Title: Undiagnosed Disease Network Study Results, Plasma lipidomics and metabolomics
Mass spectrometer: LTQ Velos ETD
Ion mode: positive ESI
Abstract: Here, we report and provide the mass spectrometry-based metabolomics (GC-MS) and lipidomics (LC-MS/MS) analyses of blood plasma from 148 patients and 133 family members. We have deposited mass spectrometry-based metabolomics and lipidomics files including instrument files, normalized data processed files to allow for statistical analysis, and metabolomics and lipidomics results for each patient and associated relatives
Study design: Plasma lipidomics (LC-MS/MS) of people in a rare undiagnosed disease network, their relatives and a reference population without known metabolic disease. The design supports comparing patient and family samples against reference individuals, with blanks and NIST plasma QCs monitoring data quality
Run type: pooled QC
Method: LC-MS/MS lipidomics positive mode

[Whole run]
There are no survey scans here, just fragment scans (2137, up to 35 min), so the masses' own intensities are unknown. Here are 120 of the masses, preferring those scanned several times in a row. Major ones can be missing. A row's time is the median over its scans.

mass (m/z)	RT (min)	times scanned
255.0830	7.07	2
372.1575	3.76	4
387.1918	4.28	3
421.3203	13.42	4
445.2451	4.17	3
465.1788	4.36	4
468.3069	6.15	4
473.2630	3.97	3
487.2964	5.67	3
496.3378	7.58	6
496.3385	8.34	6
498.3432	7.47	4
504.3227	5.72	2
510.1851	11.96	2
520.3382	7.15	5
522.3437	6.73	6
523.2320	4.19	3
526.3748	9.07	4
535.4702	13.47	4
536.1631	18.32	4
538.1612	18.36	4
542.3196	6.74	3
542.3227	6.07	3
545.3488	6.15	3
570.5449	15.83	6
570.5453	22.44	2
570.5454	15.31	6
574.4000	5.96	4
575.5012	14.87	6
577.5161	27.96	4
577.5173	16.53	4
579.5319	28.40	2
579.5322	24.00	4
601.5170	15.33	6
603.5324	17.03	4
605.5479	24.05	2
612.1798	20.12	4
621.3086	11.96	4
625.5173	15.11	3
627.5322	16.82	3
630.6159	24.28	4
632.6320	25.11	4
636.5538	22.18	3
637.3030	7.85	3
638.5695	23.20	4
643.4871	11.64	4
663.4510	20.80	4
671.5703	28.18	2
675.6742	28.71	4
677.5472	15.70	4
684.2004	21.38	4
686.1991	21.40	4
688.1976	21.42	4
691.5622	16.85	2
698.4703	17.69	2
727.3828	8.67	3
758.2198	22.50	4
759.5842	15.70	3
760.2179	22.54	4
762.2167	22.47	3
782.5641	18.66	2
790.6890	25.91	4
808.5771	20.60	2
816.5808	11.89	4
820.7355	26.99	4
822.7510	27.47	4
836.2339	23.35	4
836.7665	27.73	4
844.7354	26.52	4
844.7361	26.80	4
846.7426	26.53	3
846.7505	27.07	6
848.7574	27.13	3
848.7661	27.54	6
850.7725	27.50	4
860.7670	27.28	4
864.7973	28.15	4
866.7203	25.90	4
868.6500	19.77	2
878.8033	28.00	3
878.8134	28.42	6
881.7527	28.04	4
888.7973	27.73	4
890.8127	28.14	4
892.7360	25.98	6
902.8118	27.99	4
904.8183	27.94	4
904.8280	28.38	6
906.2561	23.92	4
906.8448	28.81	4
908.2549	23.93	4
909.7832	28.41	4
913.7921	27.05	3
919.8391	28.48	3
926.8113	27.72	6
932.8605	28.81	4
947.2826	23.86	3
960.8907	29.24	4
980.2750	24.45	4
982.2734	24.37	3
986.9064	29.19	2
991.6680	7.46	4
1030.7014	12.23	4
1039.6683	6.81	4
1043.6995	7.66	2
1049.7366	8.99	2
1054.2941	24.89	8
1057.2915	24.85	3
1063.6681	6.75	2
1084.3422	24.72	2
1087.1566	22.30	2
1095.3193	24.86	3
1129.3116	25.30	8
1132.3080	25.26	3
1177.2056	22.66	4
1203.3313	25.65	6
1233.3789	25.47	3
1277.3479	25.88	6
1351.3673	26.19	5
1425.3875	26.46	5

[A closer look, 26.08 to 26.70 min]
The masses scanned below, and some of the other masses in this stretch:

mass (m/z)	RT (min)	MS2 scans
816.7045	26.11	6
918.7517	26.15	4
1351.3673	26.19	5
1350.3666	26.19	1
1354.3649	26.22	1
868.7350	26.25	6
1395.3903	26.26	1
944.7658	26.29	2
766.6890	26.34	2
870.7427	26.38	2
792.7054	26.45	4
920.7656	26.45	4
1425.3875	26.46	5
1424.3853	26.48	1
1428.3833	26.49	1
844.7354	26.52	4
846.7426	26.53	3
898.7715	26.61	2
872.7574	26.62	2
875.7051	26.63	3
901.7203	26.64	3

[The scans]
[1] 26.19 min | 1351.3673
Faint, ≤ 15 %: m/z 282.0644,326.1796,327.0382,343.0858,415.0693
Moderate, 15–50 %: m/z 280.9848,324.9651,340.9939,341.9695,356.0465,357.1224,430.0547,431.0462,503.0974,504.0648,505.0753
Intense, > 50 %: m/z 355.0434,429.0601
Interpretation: Likely siloxane background ion. This scan alone may not settle the call.

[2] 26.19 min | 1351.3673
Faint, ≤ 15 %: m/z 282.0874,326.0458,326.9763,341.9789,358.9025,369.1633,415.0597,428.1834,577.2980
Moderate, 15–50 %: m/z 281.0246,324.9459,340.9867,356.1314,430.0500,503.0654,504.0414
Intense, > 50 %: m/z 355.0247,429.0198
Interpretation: Likely siloxane background ion. This scan alone may not settle the call.

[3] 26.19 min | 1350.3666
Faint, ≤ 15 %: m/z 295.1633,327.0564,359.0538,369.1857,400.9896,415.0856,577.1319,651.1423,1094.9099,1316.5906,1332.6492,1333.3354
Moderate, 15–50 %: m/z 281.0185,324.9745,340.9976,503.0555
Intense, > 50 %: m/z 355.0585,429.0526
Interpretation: Likely siloxane background ion. This scan alone may not settle the call.

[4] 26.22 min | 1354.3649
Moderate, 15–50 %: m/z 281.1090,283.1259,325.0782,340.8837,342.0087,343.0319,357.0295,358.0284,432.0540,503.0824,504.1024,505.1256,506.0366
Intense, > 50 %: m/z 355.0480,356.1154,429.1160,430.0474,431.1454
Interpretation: Likely siloxane background ion. This scan alone may not settle the call.

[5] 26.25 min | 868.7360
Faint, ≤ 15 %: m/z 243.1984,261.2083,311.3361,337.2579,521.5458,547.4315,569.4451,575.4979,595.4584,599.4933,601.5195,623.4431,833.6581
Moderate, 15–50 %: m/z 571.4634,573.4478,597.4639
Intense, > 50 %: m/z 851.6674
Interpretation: Best ion formula, uncertain: C55H98NO6+. Some main peaks are unassigned, so the spectrum may be mixed.

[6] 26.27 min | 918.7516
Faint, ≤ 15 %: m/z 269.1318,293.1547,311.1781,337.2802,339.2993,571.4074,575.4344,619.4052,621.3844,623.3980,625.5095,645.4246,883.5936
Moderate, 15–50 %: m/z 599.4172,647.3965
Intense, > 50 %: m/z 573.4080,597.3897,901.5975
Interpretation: Best ion formula, uncertain: C59H100NO6+. Some main peaks are unassigned, so the spectrum may be mixed.

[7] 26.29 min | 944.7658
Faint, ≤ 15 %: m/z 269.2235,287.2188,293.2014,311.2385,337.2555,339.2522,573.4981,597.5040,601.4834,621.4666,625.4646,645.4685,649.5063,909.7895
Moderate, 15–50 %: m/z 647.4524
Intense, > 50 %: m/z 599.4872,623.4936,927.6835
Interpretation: Best ion formula, uncertain: C61H102NO6+.

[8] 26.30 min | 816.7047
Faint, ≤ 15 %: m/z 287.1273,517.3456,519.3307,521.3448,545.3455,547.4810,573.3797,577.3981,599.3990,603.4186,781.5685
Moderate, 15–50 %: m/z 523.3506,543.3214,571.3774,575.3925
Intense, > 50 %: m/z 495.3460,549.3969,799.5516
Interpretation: Best ion formula, uncertain: C51H94NO6+. Some main peaks are unassigned, so the spectrum may be mixed.

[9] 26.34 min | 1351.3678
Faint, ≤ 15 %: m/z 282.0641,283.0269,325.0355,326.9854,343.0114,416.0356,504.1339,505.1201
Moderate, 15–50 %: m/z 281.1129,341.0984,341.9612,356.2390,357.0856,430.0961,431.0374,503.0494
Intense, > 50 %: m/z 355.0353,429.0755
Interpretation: Likely siloxane background ion. This scan alone may not settle the call.

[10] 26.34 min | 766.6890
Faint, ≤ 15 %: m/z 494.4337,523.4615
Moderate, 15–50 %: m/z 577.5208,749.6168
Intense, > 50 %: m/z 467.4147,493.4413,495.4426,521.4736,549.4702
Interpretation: The ion is C47H92NO6+.

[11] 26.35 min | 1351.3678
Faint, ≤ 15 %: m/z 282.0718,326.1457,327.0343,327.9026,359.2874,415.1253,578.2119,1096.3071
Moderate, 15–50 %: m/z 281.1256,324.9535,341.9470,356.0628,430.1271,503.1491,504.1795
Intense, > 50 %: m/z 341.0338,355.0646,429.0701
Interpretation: Likely siloxane background ion. This scan alone may not settle the call.

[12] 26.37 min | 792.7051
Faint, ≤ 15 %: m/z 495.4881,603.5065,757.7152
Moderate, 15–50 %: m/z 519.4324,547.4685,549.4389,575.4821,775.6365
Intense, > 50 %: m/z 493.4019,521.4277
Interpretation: Best ion formula, uncertain: C49H94NO6+. Some main peaks are unassigned, so the spectrum may be mixed.

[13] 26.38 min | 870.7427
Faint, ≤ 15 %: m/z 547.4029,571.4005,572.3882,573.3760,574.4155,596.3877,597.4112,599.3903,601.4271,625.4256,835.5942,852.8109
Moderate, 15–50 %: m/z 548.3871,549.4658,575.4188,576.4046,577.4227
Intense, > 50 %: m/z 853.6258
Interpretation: The ion is C55H98NO6+. What was isolated is the M+2 isotope of that ion.

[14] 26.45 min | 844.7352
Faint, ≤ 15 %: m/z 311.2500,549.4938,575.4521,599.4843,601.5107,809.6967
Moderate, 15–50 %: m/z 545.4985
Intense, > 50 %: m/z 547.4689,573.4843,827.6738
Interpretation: Lipid: TG 50:4 (C53H94O6, [M+NH4]+).
Assigned peaks: 809.6967 C53H93O5+ (loss of H2O + NH3); 573.4843 C37H65O4+; 547.4689 C35H63O4+

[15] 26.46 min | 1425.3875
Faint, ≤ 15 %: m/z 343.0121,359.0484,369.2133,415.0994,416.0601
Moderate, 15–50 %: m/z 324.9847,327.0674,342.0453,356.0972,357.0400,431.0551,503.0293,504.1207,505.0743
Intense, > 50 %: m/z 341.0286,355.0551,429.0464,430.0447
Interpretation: Likely siloxane background ion. This scan alone may not settle the call.

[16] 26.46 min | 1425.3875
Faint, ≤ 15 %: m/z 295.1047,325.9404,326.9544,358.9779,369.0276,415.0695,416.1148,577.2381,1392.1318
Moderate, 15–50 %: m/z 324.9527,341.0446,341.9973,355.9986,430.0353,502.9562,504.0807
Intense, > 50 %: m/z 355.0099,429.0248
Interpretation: Likely siloxane background ion. This scan alone may not settle the call.

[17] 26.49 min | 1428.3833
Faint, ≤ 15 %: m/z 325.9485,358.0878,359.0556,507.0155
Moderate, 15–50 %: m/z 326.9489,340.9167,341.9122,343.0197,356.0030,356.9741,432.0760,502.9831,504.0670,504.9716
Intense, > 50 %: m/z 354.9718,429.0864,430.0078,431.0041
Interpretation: Likely siloxane background ion. This scan alone may not settle the call.

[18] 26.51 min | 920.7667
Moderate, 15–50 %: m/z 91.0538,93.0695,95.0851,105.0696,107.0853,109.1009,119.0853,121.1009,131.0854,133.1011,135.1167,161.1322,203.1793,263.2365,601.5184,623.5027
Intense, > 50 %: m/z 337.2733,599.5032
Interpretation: Lipid: TG 56:8 (C59H98O6, [M+NH4]+). Sum composition; the individual chains are not resolved.
Assigned peaks: 623.5027 C41H67O4+; 601.5184 C39H69O4+; 599.5032 C39H67O4+; 337.2733 C21H37O3+; 263.2365 C18H31O+; 203.1793 C15H23+; 161.1322 C12H17+; 135.1167 C10H15+; 133.1011 C10H13+; 131.0854 C10H11+; 121.1009 C9H13+; 119.0853 C9H11+; 109.1009 C8H13+; 107.0853 C8H11+; 105.0696 C8H9+; 95.0851 C7H11+; 93.0695 C7H9+; 91.0538 C7H7+

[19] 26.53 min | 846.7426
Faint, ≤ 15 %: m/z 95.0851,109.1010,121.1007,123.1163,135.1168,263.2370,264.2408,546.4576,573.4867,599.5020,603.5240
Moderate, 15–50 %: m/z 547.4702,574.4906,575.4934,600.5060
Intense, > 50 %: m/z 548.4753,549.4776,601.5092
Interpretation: The ion is C53H98NO6+. What was isolated is the M+2 isotope of that ion.

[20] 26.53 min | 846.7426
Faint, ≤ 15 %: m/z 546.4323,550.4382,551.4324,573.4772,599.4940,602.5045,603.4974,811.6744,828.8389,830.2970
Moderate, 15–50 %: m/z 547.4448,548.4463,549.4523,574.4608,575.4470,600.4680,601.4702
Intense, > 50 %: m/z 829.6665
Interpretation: Best ion formula, uncertain: C53H98NO6+. What was isolated is the M+2 isotope of that ion.

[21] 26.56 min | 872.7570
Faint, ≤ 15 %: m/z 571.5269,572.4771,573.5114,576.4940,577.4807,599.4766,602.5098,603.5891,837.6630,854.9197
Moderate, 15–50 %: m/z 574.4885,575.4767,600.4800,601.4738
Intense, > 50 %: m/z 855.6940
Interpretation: The ion is C55H100NO6+. What was isolated is the M+2 isotope of that ion.

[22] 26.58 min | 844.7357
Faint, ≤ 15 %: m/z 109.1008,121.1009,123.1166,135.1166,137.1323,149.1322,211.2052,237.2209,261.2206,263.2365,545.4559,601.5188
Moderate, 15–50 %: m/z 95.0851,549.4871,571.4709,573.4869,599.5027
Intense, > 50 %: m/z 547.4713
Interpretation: Lipid: TG 50:4 (C53H94O6, [M+NH4]+). Sum composition; the individual chains are not resolved.
Assigned peaks: 601.5188 C39H69O4+; 599.5027 C39H67O4+; 573.4869 C37H65O4+; 571.4709 C37H63O4+; 549.4871 C35H65O4+; 547.4713 C35H63O4+; 545.4559 C35H61O4+; 263.2365 C18H31O+; 261.2206 C18H29O+; 237.2209 C16H29O+; 211.2052 C14H27O+; 149.1322 C11H17+; 137.1323 C10H17+; 135.1166 C10H15+; 123.1166 C9H15+; 121.1009 C9H13+; 109.1008 C8H13+; 95.0851 C7H11+

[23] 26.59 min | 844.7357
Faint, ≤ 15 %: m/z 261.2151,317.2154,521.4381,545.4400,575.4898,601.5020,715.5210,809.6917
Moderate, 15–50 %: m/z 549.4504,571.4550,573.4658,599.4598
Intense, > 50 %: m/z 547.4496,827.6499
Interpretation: Best ion formula, uncertain: C53H98NO6+. Some main peaks are unassigned, so the spectrum may be mixed.

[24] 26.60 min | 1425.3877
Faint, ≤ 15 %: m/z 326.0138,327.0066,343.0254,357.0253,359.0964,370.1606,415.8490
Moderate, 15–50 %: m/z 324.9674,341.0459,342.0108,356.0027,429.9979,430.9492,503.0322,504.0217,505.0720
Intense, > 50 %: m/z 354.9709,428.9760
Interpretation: Likely siloxane background ion. This scan alone may not settle the call.

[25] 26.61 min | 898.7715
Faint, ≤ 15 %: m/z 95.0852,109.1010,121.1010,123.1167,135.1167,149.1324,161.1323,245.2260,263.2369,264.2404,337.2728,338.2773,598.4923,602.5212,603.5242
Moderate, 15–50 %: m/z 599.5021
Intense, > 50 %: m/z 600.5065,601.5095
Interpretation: The ion is C57H102NO6+. What was isolated is the M+2 isotope of that ion.

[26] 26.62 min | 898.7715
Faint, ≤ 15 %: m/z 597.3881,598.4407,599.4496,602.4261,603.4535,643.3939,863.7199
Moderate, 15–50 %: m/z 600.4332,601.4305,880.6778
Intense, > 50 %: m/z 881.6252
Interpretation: Best ion formula, uncertain: C57H102NO6+. What was isolated is the M+2 isotope of that ion.

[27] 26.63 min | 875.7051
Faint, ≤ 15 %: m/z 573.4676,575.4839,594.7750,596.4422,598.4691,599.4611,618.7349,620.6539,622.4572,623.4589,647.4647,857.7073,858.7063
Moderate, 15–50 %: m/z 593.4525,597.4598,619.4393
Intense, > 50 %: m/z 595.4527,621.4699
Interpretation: The ion is C55H96NaO6+. This scan alone may not settle the call.

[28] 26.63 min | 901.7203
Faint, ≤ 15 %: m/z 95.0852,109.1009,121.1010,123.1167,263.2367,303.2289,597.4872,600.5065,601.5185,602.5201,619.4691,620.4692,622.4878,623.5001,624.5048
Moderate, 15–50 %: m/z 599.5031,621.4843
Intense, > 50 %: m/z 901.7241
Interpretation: Best ion formula, uncertain: C57H98NaO6+.
Assigned peaks: 901.7241 precursor; 599.5031 C39H67O4+; 303.2289 C18H32NaO2+; 263.2367 C18H31O+; 95.0852 C7H11+

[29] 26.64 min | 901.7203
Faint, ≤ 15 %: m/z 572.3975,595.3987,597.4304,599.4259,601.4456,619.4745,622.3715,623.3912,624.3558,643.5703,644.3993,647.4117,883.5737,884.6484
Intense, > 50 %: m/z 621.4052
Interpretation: The ion is C57H98NaO6+. This scan alone may not settle the call.

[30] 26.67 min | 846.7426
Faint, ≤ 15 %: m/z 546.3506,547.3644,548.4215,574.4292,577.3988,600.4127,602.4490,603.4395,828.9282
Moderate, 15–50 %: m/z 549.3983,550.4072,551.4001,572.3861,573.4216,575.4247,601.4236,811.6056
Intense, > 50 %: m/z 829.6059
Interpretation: The ion is C53H98NO6+. What was isolated is the M+2 isotope of that ion.

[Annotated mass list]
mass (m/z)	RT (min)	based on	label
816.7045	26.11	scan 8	tentatively C51H94NO6+ (the spectrum may be mixed)
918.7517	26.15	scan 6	tentatively C59H100NO6+ (the spectrum may be mixed)
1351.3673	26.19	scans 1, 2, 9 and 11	probably a siloxane background ion
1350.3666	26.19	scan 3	probably a siloxane background ion
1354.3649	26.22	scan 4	probably a siloxane background ion
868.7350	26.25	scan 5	tentatively C55H98NO6+ (the spectrum may be mixed)
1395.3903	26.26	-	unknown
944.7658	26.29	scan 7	tentatively C61H102NO6+
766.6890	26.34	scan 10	probably C47H92NO6+
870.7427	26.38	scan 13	perhaps an isotope peak of C55H98NO6+
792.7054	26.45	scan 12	tentatively C49H94NO6+ (the spectrum may be mixed)
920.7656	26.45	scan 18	TG 56:8, C59H98O6 [M+NH4]+
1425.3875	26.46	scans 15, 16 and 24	probably a siloxane background ion
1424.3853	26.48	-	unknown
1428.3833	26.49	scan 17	probably a siloxane background ion
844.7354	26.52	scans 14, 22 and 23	TG 50:4, C53H94O6 [M+NH4]+
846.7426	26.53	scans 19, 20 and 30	perhaps an isotope peak of C53H98NO6+
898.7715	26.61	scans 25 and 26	perhaps an isotope peak of C57H102NO6+
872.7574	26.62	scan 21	perhaps an isotope peak of C55H100NO6+
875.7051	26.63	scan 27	probably C55H96NaO6+
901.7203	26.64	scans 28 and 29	tentatively C57H98NaO6+